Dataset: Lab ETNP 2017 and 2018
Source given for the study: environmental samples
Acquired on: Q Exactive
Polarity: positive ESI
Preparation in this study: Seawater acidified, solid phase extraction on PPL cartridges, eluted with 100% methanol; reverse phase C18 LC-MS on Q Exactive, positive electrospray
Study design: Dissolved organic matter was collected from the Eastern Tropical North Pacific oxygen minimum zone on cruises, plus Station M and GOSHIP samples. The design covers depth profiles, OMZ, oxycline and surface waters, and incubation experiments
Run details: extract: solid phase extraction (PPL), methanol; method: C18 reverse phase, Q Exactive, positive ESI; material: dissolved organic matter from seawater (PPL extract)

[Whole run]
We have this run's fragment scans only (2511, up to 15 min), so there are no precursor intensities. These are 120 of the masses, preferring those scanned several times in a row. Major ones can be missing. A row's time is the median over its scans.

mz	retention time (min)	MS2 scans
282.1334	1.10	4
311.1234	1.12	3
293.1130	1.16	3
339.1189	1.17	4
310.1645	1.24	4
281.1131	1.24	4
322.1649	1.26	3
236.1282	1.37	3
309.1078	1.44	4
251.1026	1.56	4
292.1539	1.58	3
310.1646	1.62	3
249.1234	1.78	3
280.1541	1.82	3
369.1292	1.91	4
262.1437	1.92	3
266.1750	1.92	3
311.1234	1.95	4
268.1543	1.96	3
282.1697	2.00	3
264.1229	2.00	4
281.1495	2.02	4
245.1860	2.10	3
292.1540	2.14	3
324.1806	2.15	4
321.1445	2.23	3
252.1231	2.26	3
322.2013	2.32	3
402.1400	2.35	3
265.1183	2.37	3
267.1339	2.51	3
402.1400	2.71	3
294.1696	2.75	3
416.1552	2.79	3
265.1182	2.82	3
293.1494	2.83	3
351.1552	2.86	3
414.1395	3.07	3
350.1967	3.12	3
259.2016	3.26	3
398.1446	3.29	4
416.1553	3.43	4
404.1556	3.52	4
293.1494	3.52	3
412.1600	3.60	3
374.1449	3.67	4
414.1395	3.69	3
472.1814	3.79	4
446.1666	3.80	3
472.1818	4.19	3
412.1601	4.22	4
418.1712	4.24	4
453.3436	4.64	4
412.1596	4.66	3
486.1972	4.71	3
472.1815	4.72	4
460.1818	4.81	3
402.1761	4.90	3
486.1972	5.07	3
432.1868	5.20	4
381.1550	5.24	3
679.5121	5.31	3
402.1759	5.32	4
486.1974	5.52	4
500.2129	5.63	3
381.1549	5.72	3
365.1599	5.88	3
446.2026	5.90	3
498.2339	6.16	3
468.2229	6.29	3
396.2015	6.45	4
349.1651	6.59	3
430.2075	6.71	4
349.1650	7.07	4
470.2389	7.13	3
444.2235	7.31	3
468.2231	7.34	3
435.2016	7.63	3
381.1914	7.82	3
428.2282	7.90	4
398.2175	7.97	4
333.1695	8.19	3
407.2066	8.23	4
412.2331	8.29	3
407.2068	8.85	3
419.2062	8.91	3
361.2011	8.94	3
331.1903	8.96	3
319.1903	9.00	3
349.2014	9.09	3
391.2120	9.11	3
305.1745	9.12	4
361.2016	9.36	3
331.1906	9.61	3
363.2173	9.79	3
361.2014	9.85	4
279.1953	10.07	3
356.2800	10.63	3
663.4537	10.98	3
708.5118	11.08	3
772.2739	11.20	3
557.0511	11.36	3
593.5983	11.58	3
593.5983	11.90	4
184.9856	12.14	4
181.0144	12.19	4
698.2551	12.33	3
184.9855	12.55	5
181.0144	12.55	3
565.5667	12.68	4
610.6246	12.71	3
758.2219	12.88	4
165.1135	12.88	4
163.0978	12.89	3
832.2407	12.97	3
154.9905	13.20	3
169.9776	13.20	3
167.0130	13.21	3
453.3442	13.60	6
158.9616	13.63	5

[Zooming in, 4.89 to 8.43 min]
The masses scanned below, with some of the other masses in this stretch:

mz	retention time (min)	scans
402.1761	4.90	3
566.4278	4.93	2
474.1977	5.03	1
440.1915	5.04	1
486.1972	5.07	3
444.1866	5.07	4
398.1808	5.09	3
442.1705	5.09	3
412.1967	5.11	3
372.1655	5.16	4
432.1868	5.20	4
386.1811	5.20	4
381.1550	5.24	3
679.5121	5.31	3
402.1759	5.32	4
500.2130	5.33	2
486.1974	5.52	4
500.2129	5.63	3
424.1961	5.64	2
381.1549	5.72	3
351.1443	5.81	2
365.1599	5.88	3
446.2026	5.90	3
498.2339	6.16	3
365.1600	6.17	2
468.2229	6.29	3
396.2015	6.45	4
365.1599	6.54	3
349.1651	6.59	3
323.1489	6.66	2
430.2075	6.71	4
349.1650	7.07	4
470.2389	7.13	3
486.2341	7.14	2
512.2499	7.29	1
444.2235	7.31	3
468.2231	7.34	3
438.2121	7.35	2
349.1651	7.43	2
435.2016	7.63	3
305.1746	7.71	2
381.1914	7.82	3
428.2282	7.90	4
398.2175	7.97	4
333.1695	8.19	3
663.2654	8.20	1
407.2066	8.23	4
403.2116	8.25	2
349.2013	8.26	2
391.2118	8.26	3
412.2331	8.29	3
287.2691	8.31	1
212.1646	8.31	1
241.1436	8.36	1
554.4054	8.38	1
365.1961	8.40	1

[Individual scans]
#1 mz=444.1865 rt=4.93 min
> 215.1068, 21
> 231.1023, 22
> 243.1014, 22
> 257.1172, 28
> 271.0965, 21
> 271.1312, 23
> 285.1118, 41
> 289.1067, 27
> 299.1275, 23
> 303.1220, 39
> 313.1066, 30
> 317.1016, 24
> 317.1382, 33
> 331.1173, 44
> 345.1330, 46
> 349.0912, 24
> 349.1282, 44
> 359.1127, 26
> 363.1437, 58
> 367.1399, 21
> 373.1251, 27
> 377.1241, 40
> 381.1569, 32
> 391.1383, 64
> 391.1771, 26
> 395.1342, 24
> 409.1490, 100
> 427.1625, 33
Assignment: C20H30NO10+; most likely C20H26O10 as [M+NH4]+. No structure assigned.
Annotated peaks:
  m/z 215.1068 C14H15O2+
  m/z 231.1023 C14H15O3+
  m/z 243.1014 C15H15O3+
  m/z 285.1118 C17H17O4+
  m/z 299.1275 C18H19O4+
  m/z 303.1220 C17H19O5+
  m/z 313.1066 C18H17O5+
  m/z 317.1016 C17H17O6+
  m/z 317.1382 C18H21O5+
  m/z 331.1173 C18H19O6+
  m/z 345.1330 C19H21O6+
  m/z 349.0912 C17H17O8+
  m/z 349.1282 C18H21O7+
  m/z 359.1127 C19H19O7+
  m/z 363.1437 C19H23O7+
  m/z 367.1399 C18H23O8+ (C2H7NO2 lost)
  m/z 377.1241 C19H21O8+
  m/z 391.1383 C20H23O8+ (2 H2O + NH3 lost)
  m/z 395.1342 C19H23O9+
  m/z 409.1490 C20H25O9+ (H2O + NH3 lost)

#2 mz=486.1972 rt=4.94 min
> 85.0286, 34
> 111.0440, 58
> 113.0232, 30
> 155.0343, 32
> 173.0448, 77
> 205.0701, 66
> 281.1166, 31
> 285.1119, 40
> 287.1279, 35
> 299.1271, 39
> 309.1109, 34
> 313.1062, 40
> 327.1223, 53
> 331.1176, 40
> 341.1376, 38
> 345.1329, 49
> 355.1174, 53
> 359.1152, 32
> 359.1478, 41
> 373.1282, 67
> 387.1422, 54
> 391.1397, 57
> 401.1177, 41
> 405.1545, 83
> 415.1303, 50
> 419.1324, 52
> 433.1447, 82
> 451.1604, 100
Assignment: The ion is C22H32NO11+.
Annotated peaks:
  m/z 85.0286 C4H5O2+
  m/z 111.0440 C6H7O2+
  m/z 113.0232 C5H5O3+
  m/z 155.0343 C7H7O4+
  m/z 173.0448 C7H9O5+
  m/z 205.0701 C8H13O6+
  m/z 287.1279 C17H19O4+
  m/z 309.1109 C19H17O4+
  m/z 327.1223 C19H19O5+
  m/z 341.1376 C20H21O5+
  m/z 345.1329 C19H21O6+
  m/z 355.1174 C20H19O6+
  m/z 359.1478 C20H23O6+
  m/z 373.1282 C20H21O7+
  m/z 387.1422 C21H23O7+
  m/z 391.1397 C20H23O8+
  m/z 405.1545 C21H25O8+
  m/z 419.1324 C21H23O9+
  m/z 451.1604 C22H27O10+ (H2O + NH3 lost)

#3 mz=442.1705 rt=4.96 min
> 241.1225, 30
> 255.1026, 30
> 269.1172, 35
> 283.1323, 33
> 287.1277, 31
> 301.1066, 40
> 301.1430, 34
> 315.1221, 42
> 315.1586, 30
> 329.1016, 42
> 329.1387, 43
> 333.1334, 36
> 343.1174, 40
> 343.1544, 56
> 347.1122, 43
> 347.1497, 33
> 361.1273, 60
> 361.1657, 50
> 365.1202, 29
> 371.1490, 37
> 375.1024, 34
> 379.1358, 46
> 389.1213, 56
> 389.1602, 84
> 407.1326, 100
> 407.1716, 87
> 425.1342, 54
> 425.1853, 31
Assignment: C20H28NO10+; most likely C20H24O10 as [M+NH4]+. No structure assigned.
Annotated peaks:
  m/z 241.1225 C16H17O2+
  m/z 269.1172 C17H17O3+
  m/z 283.1323 C18H19O3+
  m/z 287.1277 C17H19O4+
  m/z 301.1066 C17H17O5+
  m/z 301.1430 C18H21O4+
  m/z 315.1221 C18H19O5+
  m/z 315.1586 C19H23O4+
  m/z 329.1016 C18H17O6+
  m/z 329.1387 C19H21O5+
  m/z 333.1334 C18H21O6+
  m/z 343.1174 C19H19O6+
  m/z 347.1122 C18H19O7+
  m/z 347.1497 C19H23O6+ (CH5NO4 lost)
  m/z 361.1273 C19H21O7+
  m/z 389.1213 C20H21O8+ (2 H2O + NH3 lost)
  m/z 407.1326 C20H23O9+ (H2O + NH3 lost)

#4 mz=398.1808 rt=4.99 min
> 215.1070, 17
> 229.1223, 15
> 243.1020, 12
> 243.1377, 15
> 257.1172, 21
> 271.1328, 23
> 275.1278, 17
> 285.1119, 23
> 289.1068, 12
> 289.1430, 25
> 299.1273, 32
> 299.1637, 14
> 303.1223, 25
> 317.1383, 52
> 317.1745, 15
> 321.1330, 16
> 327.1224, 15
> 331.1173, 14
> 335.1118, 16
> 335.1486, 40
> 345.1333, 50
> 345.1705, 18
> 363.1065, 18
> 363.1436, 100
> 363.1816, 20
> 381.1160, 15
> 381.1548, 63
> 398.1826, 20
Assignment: C19H28NO8+; most likely C19H24O8 as [M+NH4]+. No structure assigned.
Annotated peaks:
  m/z 215.1070 C14H15O2+
  m/z 229.1223 C15H17O2+
  m/z 243.1377 C16H19O2+
  m/z 257.1172 C16H17O3+
  m/z 271.1328 C17H19O3+
  m/z 275.1278 C16H19O4+
  m/z 285.1119 C17H17O4+
  m/z 289.1068 C16H17O5+
  m/z 289.1430 C17H21O4+
  m/z 299.1273 C18H19O4+
  m/z 303.1223 C17H19O5+
  m/z 317.1383 C18H21O5+
  m/z 321.1330 C17H21O6+ (C2H7NO2 lost)
  m/z 327.1224 C19H19O5+
  m/z 331.1173 C18H19O6+
  m/z 335.1118 C17H19O7+
  m/z 335.1486 C18H23O6+ (CH5NO2 lost)
  m/z 345.1333 C19H21O6+ (2 H2O + NH3 lost)
  m/z 363.1436 C19H23O7+ (H2O + NH3 lost)
  m/z 381.1548 C19H25O8+ (NH3 lost)
  m/z 398.1826 precursor

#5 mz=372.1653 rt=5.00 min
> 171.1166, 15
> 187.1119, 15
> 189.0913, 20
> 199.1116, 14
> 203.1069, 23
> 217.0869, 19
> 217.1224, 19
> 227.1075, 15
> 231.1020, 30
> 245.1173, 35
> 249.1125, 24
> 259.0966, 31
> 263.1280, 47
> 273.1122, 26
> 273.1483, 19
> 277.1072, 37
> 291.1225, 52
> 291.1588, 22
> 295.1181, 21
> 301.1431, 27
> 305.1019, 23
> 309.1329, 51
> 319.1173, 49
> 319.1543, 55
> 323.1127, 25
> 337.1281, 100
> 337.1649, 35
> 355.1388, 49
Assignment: C17H26NO8+; most likely C17H22O8 as [M+NH4]+. No structure assigned.
Annotated peaks:
  m/z 171.1166 C13H15+
  m/z 187.1119 C13H15O+
  m/z 189.0913 C12H13O2+
  m/z 199.1116 C14H15O+
  m/z 203.1069 C13H15O2+
  m/z 217.1224 C14H17O2+
  m/z 227.1075 C15H15O2+
  m/z 231.1020 C14H15O3+
  m/z 245.1173 C15H17O3+
  m/z 249.1125 C14H17O4+
  m/z 259.0966 C15H15O4+
  m/z 263.1280 C15H19O4+
  m/z 273.1122 C16H17O4+
  m/z 277.1072 C15H17O5+
  m/z 291.1225 C16H19O5+
  m/z 295.1181 C15H19O6+ (C2H7NO2 lost)
  m/z 305.1019 C16H17O6+
  m/z 309.1329 C16H21O6+ (CH5NO2 lost)
  m/z 319.1173 C17H19O6+ (2 H2O + NH3 lost)
  m/z 323.1127 C16H19O7+
  m/z 337.1281 C17H21O7+ (H2O + NH3 lost)
  m/z 355.1388 C17H23O8+ (NH3 lost)

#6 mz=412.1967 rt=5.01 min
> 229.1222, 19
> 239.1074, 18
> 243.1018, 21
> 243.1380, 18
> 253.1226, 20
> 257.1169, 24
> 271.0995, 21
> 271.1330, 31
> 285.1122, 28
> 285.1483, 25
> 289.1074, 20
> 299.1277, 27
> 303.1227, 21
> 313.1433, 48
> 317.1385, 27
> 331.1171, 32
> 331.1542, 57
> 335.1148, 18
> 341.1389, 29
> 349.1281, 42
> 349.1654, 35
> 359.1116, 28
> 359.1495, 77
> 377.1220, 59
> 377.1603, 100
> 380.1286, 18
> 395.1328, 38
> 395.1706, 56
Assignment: C20H30NO8+; most likely C20H26O8 as [M+NH4]+. No structure assigned.
Annotated peaks:
  m/z 229.1222 C15H17O2+
  m/z 243.1380 C16H19O2+
  m/z 253.1226 C17H17O2+
  m/z 271.1330 C17H19O3+
  m/z 285.1122 C17H17O4+
  m/z 285.1483 C18H21O3+
  m/z 299.1277 C18H19O4+
  m/z 303.1227 C17H19O5+
  m/z 313.1433 C19H21O4+
  m/z 317.1385 C18H21O5+
  m/z 331.1171 C18H19O6+
  m/z 331.1542 C19H23O5+
  m/z 341.1389 C20H21O5+
  m/z 349.1281 C18H21O7+
  m/z 349.1654 C19H25O6+ (CH5NO2 lost)
  m/z 359.1495 C20H23O6+ (2 H2O + NH3 lost)
  m/z 377.1603 C20H25O7+ (H2O + NH3 lost)
  m/z 395.1706 C20H27O8+ (NH3 lost)

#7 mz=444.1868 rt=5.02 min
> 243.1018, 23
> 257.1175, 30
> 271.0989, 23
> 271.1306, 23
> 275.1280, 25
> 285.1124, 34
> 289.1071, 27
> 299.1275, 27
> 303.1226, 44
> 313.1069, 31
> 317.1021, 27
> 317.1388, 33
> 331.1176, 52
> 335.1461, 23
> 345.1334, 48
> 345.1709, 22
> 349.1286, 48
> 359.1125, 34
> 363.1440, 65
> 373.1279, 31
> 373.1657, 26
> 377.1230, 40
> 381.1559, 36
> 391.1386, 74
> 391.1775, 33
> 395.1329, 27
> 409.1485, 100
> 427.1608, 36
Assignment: C20H30NO10+; most likely C20H26O10 as [M+NH4]+. No structure assigned.
Annotated peaks:
  m/z 243.1018 C15H15O3+
  m/z 275.1280 C16H19O4+
  m/z 285.1124 C17H17O4+
  m/z 299.1275 C18H19O4+
  m/z 303.1226 C17H19O5+
  m/z 313.1069 C18H17O5+
  m/z 317.1021 C17H17O6+
  m/z 317.1388 C18H21O5+
  m/z 331.1176 C18H19O6+
  m/z 345.1334 C19H21O6+
  m/z 349.1286 C18H21O7+
  m/z 359.1125 C19H19O7+
  m/z 363.1440 C19H23O7+
  m/z 373.1279 C20H21O7+
  m/z 377.1230 C19H21O8+
  m/z 381.1559 C19H25O8+ (CH5NO2 lost)
  m/z 391.1386 C20H23O8+ (2 H2O + NH3 lost)
  m/z 395.1329 C19H23O9+
  m/z 409.1485 C20H25O9+ (H2O + NH3 lost)
  m/z 427.1608 C20H27O10+ (NH3 lost)

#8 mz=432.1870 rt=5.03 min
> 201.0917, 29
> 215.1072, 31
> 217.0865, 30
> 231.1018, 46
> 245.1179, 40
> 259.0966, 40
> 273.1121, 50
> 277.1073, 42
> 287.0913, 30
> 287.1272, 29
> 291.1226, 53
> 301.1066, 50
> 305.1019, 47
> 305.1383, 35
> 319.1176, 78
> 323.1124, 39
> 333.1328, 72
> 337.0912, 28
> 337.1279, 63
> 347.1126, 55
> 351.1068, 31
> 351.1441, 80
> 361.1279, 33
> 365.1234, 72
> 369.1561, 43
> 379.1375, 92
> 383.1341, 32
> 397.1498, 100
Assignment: C19H30NO10+; most likely C19H26O10 as [M+NH4]+. No structure assigned.
Annotated peaks:
  m/z 201.0917 C13H13O2+
  m/z 215.1072 C14H15O2+
  m/z 217.0865 C13H13O3+
  m/z 231.1018 C14H15O3+
  m/z 273.1121 C16H17O4+
  m/z 287.0913 C16H15O5+
  m/z 287.1272 C17H19O4+
  m/z 291.1226 C16H19O5+
  m/z 301.1066 C17H17O5+
  m/z 305.1019 C16H17O6+
  m/z 305.1383 C17H21O5+
  m/z 319.1176 C17H19O6+
  m/z 323.1124 C16H19O7+
  m/z 333.1328 C18H21O6+
  m/z 337.0912 C16H17O8+
  m/z 337.1279 C17H21O7+
  m/z 347.1126 C18H19O7+
  m/z 351.1068 C17H19O8+
  m/z 351.1441 C18H23O7+
  m/z 361.1279 C19H21O7+
  m/z 365.1234 C18H21O8+
  m/z 369.1561 C18H25O8+ (CH5NO2 lost)
  m/z 379.1375 C19H23O8+ (2 H2O + NH3 lost)
  m/z 383.1341 C18H23O9+
  m/z 397.1498 C19H25O9+ (H2O + NH3 lost)

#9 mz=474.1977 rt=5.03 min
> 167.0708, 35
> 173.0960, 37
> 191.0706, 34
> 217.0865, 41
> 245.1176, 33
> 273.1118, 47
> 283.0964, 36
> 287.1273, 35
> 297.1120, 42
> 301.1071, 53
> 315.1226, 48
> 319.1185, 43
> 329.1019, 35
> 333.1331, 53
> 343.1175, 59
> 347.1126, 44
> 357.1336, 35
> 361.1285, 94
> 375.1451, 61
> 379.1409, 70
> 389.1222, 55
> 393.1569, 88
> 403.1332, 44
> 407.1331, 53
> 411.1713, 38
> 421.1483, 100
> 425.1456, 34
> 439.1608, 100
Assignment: C21H32NO11+; most likely C21H28O11 as [M+NH4]+. No structure assigned.
Annotated peaks:
  m/z 167.0708 C9H11O3+
  m/z 173.0960 C12H13O+
  m/z 191.0706 C11H11O3+
  m/z 217.0865 C13H13O3+
  m/z 245.1176 C15H17O3+
  m/z 297.1120 C18H17O4+
  m/z 315.1226 C18H19O5+
  m/z 329.1019 C18H17O6+
  m/z 333.1331 C18H21O6+
  m/z 343.1175 C19H19O6+
  m/z 347.1126 C18H19O7+
  m/z 357.1336 C20H21O6+
  m/z 361.1285 C19H21O7+
  m/z 375.1451 C20H23O7+
  m/z 389.1222 C20H21O8+
  m/z 407.1331 C20H23O9+
  m/z 421.1483 C21H25O9+ (2 H2O + NH3 lost)
  m/z 425.1456 C20H25O10+
  m/z 439.1608 C21H27O10+ (H2O + NH3 lost)

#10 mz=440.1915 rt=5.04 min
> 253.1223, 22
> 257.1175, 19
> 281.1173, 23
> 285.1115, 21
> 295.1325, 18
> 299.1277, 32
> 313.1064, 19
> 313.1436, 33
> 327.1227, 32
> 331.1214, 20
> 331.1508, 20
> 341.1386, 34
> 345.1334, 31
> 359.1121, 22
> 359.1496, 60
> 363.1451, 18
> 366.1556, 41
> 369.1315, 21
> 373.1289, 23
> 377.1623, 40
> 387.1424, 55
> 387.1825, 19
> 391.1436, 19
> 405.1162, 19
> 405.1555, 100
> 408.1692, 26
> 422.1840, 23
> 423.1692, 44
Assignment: The ion is C21H30NO9+.
Annotated peaks:
  m/z 257.1175 C16H17O3+
  m/z 281.1173 C18H17O3+
  m/z 295.1325 C19H19O3+
  m/z 299.1277 C18H19O4+
  m/z 313.1064 C18H17O5+
  m/z 313.1436 C19H21O4+
  m/z 327.1227 C19H19O5+
  m/z 341.1386 C20H21O5+
  m/z 345.1334 C19H21O6+
  m/z 359.1121 C19H19O7+
  m/z 359.1496 C20H23O6+
  m/z 363.1451 C19H23O7+ (C2H7NO2 lost)
  m/z 366.1556 C18H24NO7+ (C3H6O2 lost)
  m/z 369.1315 C21H21O6+
  m/z 373.1289 C20H21O7+
  m/z 387.1424 C21H23O7+ (2 H2O + NH3 lost)
  m/z 405.1555 C21H25O8+ (H2O + NH3 lost)

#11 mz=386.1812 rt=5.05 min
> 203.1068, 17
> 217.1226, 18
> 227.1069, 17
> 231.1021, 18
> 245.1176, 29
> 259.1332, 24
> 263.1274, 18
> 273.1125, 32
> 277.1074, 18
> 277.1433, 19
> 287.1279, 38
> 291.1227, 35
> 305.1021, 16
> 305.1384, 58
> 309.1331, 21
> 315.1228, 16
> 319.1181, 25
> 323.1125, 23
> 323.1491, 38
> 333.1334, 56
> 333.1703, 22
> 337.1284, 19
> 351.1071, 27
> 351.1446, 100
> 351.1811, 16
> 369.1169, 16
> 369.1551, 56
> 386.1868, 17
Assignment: C18H28NO8+; most likely C18H24O8 as [M+NH4]+. No structure assigned.
Annotated peaks:
  m/z 203.1068 C13H15O2+
  m/z 217.1226 C14H17O2+
  m/z 227.1069 C15H15O2+
  m/z 245.1176 C15H17O3+
  m/z 259.1332 C16H19O3+
  m/z 263.1274 C15H19O4+
  m/z 273.1125 C16H17O4+
  m/z 277.1074 C15H17O5+
  m/z 277.1433 C16H21O4+
  m/z 287.1279 C17H19O4+
  m/z 291.1227 C16H19O5+
  m/z 305.1021 C16H17O6+
  m/z 305.1384 C17H21O5+
  m/z 309.1331 C16H21O6+ (C2H7NO2 lost)
  m/z 315.1228 C18H19O5+
  m/z 319.1181 C17H19O6+
  m/z 323.1125 C16H19O7+
  m/z 323.1491 C17H23O6+ (CH5NO2 lost)
  m/z 333.1334 C18H21O6+ (2 H2O + NH3 lost)
  m/z 337.1284 C17H21O7+
  m/z 351.1446 C18H23O7+ (H2O + NH3 lost)
  m/z 369.1551 C18H25O8+ (NH3 lost)

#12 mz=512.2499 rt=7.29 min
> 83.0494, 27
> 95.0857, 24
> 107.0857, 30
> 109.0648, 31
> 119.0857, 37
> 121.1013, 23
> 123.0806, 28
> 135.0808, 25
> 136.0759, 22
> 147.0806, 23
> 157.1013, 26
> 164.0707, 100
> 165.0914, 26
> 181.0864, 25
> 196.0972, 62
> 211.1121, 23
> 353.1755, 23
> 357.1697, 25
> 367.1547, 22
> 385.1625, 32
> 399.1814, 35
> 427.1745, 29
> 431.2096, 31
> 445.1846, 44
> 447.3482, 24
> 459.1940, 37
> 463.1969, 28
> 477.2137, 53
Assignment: Ion formula probably C25H38NO10+. A better scan would help confirm this.
Annotated peaks:
  m/z 83.0494 C5H7O+
  m/z 95.0857 C7H11+
  m/z 107.0857 C8H11+
  m/z 109.0648 C7H9O+
  m/z 119.0857 C9H11+
  m/z 121.1013 C9H13+
  m/z 123.0806 C8H11O+
  m/z 135.0808 C9H11O+
  m/z 147.0806 C10H11O+
  m/z 157.1013 C12H13+
  m/z 164.0707 C9H10NO2+
  m/z 165.0914 C10H13O2+
  m/z 181.0864 C10H13O3+
  m/z 196.0972 C10H14NO3+
  m/z 211.1121 C15H15O+
  m/z 353.1755 C22H25O4+
  m/z 367.1547 C22H23O5+
  m/z 399.1814 C23H27O6+
  m/z 427.1745 C24H27O7+
  m/z 445.1846 C24H29O8+
  m/z 463.1969 C24H31O9+
  m/z 477.2137 C25H33O9+ (H2O + NH3 lost)

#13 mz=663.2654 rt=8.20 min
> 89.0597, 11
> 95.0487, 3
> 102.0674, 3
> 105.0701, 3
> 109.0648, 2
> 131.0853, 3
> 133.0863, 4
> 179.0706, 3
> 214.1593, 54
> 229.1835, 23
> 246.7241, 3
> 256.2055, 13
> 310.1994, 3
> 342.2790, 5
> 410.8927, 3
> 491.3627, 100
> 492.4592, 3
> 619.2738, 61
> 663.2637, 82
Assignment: Mass differences fit CO2 to 619.2738. Low-mass fragments fit 89.0597 C4H9O2+.

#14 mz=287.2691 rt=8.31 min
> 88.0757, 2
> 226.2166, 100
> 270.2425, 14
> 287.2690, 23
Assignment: C16H35N2O2+; most likely C16H34N2O2 as [M+H]+. No structure assigned.
Candidates for C16H34N2O2 [M+H]+, with the chance of each:
  N-[2-(2-hydroxyethylamino)ethyl]dodecanamide, CCCCCCCCCCCC(=O)NCCNCCO (0.23)
  something else (0.77)
Annotated peaks:
  m/z 226.2166 C14H28NO+ (C2H7NO lost)
  m/z 270.2425 C16H32NO2+ (NH3 lost)
  m/z 287.2690 precursor

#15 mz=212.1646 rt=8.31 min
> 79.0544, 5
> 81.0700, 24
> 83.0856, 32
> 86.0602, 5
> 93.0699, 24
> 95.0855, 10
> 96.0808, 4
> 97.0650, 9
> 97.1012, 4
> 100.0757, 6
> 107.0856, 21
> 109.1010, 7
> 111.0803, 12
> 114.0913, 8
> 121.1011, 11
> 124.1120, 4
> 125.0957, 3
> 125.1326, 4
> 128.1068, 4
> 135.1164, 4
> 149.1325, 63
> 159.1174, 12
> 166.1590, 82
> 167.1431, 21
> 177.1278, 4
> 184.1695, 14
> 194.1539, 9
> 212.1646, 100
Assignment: The ion is C12H22NO2+.
Annotated peaks:
  m/z 79.0544 C6H7+
  m/z 81.0700 C6H9+
  m/z 83.0856 C6H11+
  m/z 86.0602 C4H8NO+
  m/z 93.0699 C7H9+
  m/z 95.0855 C7H11+
  m/z 96.0808 C6H10N+
  m/z 97.0650 C6H9O+
  m/z 97.1012 C7H13+
  m/z 100.0757 C5H10NO+
  m/z 107.0856 C8H11+
  m/z 109.1010 C8H13+
  m/z 111.0803 C7H11O+
  m/z 114.0913 C6H12NO+ (C6H10O lost)
  m/z 121.1011 C9H13+ (C3H9NO2 lost)
  m/z 124.1120 C8H14N+ (C4H8O2 lost)
  m/z 125.0957 C8H13O+ (C4H9NO lost)
  m/z 125.1326 C9H17+ (C3H5NO2 lost)
  m/z 128.1068 C7H14NO+ (C5H8O lost)
  m/z 135.1164 C10H15+ (C2H7NO2 lost)
  m/z 149.1325 C11H17+ (CH5NO2 lost)
  m/z 159.1174 C12H15+ (2 H2O + NH3 lost)
  m/z 166.1590 C11H20N+ (CH2O2 lost)
  m/z 167.1431 C11H19O+ (CH3NO lost)
  m/z 177.1278 C12H17O+ (H2O + NH3 lost)
  m/z 184.1695 C11H22NO+ (CO lost)
  m/z 194.1539 C12H20NO+ (H2O lost)
  m/z 212.1646 precursor

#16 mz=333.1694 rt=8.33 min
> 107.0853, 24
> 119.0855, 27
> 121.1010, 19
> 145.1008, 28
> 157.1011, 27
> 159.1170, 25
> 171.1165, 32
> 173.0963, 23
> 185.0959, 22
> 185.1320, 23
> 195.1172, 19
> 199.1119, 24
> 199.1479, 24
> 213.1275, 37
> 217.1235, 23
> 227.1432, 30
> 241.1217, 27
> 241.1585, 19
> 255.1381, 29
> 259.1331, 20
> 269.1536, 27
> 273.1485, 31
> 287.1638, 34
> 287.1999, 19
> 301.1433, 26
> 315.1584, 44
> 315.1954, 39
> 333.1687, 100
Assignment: The ion is C19H25O5+.
Annotated peaks:
  m/z 107.0853 C8H11+
  m/z 119.0855 C9H11+
  m/z 121.1010 C9H13+
  m/z 145.1008 C11H13+
  m/z 157.1011 C12H13+
  m/z 159.1170 C12H15+
  m/z 171.1165 C13H15+
  m/z 173.0963 C12H13O+
  m/z 185.0959 C13H13O+
  m/z 185.1320 C14H17+
  m/z 195.1172 C15H15+
  m/z 199.1119 C14H15O+
  m/z 199.1479 C15H19+
  m/z 213.1275 C15H17O+
  m/z 227.1432 C16H19O+
  m/z 241.1217 C16H17O2+ (C3H8O3 lost)
  m/z 241.1585 C17H21O+ (C2H4O4 lost)
  m/z 255.1381 C17H19O2+ (C2H6O3 lost)
  m/z 259.1331 C16H19O3+ (C3H6O2 lost)
  m/z 269.1536 C18H21O2+ (CH2O2 + H2O lost)
  m/z 273.1485 C17H21O3+ (C2H4O2 lost)
  m/z 287.1638 C18H23O3+ (CH2O2 lost)
  m/z 301.1433 C18H21O4+ (CH4O lost)
  m/z 315.1584 C19H23O4+ (H2O lost)
  m/z 333.1687 precursor

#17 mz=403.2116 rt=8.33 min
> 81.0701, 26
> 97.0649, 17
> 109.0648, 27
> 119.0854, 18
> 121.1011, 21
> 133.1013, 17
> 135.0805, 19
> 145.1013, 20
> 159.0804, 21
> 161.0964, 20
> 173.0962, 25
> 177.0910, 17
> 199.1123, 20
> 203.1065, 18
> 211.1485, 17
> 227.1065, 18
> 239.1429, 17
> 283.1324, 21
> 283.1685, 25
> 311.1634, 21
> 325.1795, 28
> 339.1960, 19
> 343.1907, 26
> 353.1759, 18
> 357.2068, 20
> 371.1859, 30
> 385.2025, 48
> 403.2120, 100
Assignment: The ion is C23H31O6+.
Annotated peaks:
  m/z 81.0701 C6H9+
  m/z 97.0649 C6H9O+
  m/z 109.0648 C7H9O+
  m/z 119.0854 C9H11+
  m/z 121.1011 C9H13+
  m/z 133.1013 C10H13+
  m/z 135.0805 C9H11O+
  m/z 145.1013 C11H13+
  m/z 159.0804 C11H11O+
  m/z 161.0964 C11H13O+
  m/z 173.0962 C12H13O+
  m/z 177.0910 C11H13O2+
  m/z 199.1123 C14H15O+
  m/z 203.1065 C13H15O2+
  m/z 211.1485 C16H19+
  m/z 227.1065 C15H15O2+
  m/z 239.1429 C17H19O+
  m/z 283.1324 C18H19O3+
  m/z 283.1685 C19H23O2+
  m/z 311.1634 C20H23O3+ (C3H8O3 lost)
  m/z 325.1795 C21H25O3+ (C2H6O3 lost)
  m/z 339.1960 C22H27O3+ (CH2O2 + H2O lost)
  m/z 343.1907 C21H27O4+ (C2H4O2 lost)
  m/z 353.1759 C22H25O4+
  m/z 357.2068 C22H29O4+ (CH2O2 lost)
  m/z 371.1859 C22H27O5+ (CH4O lost)
  m/z 385.2025 C23H29O5+ (H2O lost)
  m/z 403.2120 precursor

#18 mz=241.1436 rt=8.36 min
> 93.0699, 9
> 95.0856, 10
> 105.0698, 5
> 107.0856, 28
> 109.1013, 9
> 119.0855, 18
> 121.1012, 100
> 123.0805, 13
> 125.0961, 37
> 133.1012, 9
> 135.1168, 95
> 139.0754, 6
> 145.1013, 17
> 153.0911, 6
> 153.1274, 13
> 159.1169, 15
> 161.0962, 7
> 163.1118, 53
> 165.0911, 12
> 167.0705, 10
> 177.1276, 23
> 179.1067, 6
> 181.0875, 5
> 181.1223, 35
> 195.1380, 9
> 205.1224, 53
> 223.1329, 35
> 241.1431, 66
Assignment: C13H21O4+; most likely C13H20O4 as [M+H]+. No structure assigned.
Annotated peaks:
  m/z 93.0699 C7H9+
  m/z 95.0856 C7H11+
  m/z 105.0698 C8H9+
  m/z 107.0856 C8H11+
  m/z 109.1013 C8H13+
  m/z 119.0855 C9H11+
  m/z 121.1012 C9H13+
  m/z 123.0805 C8H11O+
  m/z 125.0961 C8H13O+
  m/z 133.1012 C10H13+
  m/z 135.1168 C10H15+
  m/z 139.0754 C8H11O2+
  m/z 145.1013 C11H13+
  m/z 153.0911 C9H13O2+ (C4H8O2 lost)
  m/z 153.1274 C10H17O+ (C3H4O3 lost)
  m/z 159.1169 C12H15+
  m/z 161.0962 C11H13O+
  m/z 163.1118 C11H15O+ (C2H6O3 lost)
  m/z 165.0911 C10H13O2+ (C3H8O2 lost)
  m/z 167.0705 C9H11O3+ (C4H10O lost)
  m/z 177.1276 C12H17O+ (CH2O2 + H2O lost)
  m/z 179.1067 C11H15O2+ (C2H6O2 lost)
  m/z 181.1223 C11H17O2+ (C2H4O2 lost)
  m/z 195.1380 C12H19O2+ (CH2O2 lost)
  m/z 205.1224 C13H17O2+ (2 H2O lost)
  m/z 223.1329 C13H19O3+ (H2O lost)
  m/z 241.1431 precursor

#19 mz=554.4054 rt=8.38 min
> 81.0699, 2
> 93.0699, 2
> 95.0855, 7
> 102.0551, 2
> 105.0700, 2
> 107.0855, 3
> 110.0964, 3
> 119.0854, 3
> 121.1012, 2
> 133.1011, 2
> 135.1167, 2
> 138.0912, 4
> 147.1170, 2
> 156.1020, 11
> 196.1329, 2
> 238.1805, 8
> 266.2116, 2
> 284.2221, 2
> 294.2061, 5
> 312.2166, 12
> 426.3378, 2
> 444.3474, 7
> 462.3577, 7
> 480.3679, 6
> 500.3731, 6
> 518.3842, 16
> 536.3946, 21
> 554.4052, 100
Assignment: C31H56NO7+; most likely C31H55NO7 as [M+H]+. No structure assigned.
Annotated peaks:
  m/z 81.0699 C6H9+
  m/z 93.0699 C7H9+
  m/z 95.0855 C7H11+
  m/z 102.0551 C4H8NO2+
  m/z 105.0700 C8H9+
  m/z 107.0855 C8H11+
  m/z 110.0964 C7H12N+
  m/z 119.0854 C9H11+
  m/z 121.1012 C9H13+
  m/z 133.1011 C10H13+
  m/z 135.1167 C10H15+
  m/z 138.0912 C8H12NO+
  m/z 147.1170 C11H15+
  m/z 156.1020 C8H14NO2+
  m/z 196.1329 C11H18NO2+
  m/z 238.1805 C14H24NO2+
  m/z 266.2116 C16H28NO2+
  m/z 284.2221 C16H30NO3+
  m/z 294.2061 C17H28NO3+
  m/z 312.2166 C17H30NO4+
  m/z 426.3378 C28H44NO2+
  m/z 444.3474 C28H46NO3+
  m/z 462.3577 C28H48NO4+ (C3H8O3 lost)
  m/z 480.3679 C28H50NO5+ (C3H6O2 lost)
  m/z 500.3731 C31H50NO4+ (3 H2O lost)
  m/z 518.3842 C31H52NO5+ (2 H2O lost)
  m/z 536.3946 C31H54NO6+ (H2O lost)
  m/z 554.4052 precursor

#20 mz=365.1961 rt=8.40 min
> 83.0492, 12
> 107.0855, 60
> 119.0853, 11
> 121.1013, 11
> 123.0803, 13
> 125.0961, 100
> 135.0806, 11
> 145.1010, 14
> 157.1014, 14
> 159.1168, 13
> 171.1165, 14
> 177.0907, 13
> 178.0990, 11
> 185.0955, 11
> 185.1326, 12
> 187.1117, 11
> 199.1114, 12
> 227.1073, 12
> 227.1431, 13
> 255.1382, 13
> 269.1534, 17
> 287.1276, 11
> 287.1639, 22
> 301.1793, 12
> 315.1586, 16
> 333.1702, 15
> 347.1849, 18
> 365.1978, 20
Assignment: C20H29O6+; most likely C20H28O6 as [M+H]+. No structure assigned.
Annotated peaks:
  m/z 83.0492 C5H7O+
  m/z 107.0855 C8H11+
  m/z 119.0853 C9H11+
  m/z 121.1013 C9H13+
  m/z 123.0803 C8H11O+
  m/z 125.0961 C8H13O+
  m/z 135.0806 C9H11O+
  m/z 145.1010 C11H13+
  m/z 157.1014 C12H13+
  m/z 159.1168 C12H15+
  m/z 171.1165 C13H15+
  m/z 177.0907 C11H13O2+
  m/z 178.0990 C11H14O2+•
  m/z 185.0955 C13H13O+
  m/z 185.1326 C14H17+
  m/z 187.1117 C13H15O+
  m/z 199.1114 C14H15O+
  m/z 227.1431 C16H19O+
  m/z 255.1382 C17H19O2+
  m/z 269.1534 C18H21O2+
  m/z 287.1276 C17H19O4+
  m/z 287.1639 C18H23O3+ (C2H6O3 lost)
  m/z 301.1793 C19H25O3+ (CH2O2 + H2O lost)
  m/z 315.1586 C19H23O4+
  m/z 333.1702 C19H25O5+ (CH4O lost)
  m/z 347.1849 C20H27O5+ (H2O lost)
  m/z 365.1978 precursor

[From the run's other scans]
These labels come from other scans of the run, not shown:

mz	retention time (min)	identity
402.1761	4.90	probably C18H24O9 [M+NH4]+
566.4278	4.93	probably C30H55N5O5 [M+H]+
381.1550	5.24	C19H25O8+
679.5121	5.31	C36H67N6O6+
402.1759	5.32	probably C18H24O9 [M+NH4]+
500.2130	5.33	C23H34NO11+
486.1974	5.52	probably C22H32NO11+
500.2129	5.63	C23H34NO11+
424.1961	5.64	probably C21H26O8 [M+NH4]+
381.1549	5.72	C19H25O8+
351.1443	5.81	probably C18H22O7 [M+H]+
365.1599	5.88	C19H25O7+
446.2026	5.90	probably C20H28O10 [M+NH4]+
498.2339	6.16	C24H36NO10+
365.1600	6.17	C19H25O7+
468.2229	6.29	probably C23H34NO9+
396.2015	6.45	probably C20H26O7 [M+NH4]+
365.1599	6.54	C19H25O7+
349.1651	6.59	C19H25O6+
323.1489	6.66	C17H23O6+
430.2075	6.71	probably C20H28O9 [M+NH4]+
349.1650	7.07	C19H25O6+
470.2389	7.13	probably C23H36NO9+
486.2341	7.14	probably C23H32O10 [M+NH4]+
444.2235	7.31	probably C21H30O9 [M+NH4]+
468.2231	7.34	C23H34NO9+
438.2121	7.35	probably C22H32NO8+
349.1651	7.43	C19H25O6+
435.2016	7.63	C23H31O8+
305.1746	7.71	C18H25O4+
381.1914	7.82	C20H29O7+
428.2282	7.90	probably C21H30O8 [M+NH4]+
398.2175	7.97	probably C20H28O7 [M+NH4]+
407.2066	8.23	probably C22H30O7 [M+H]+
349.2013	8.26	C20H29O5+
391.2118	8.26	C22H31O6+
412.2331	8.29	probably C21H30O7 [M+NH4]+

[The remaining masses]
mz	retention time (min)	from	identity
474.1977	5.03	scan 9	probably C21H28O11 [M+NH4]+
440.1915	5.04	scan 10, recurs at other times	C21H30NO9+ (perhaps background, or a peak's tail)
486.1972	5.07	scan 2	C22H32NO11+
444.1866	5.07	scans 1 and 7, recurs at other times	probably C20H26O10 [M+NH4]+ (perhaps background, or a peak's tail)
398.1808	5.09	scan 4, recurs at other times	probably C19H24O8 [M+NH4]+ (perhaps background, or a peak's tail)
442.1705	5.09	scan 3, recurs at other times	probably C20H24O10 [M+NH4]+ (perhaps background, or a peak's tail)
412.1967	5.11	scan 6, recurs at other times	probably C20H26O8 [M+NH4]+ (perhaps background, or a peak's tail)
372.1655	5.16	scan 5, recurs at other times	probably C17H22O8 [M+NH4]+ (perhaps background, or a peak's tail)
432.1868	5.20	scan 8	probably C19H26O10 [M+NH4]+
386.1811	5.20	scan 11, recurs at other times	probably C18H24O8 [M+NH4]+ (perhaps background, or a peak's tail)
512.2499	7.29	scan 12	tentatively C25H38NO10+
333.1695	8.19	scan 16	C19H25O5+
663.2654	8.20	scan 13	unknown
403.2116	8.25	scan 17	C23H31O6+
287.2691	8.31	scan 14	probably C16H34N2O2 [M+H]+
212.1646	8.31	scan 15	C12H22NO2+
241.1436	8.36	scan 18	probably C13H20O4 [M+H]+
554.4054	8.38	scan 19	probably C31H55NO7 [M+H]+
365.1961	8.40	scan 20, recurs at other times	probably C20H28O6 [M+H]+ (perhaps background, or a peak's tail)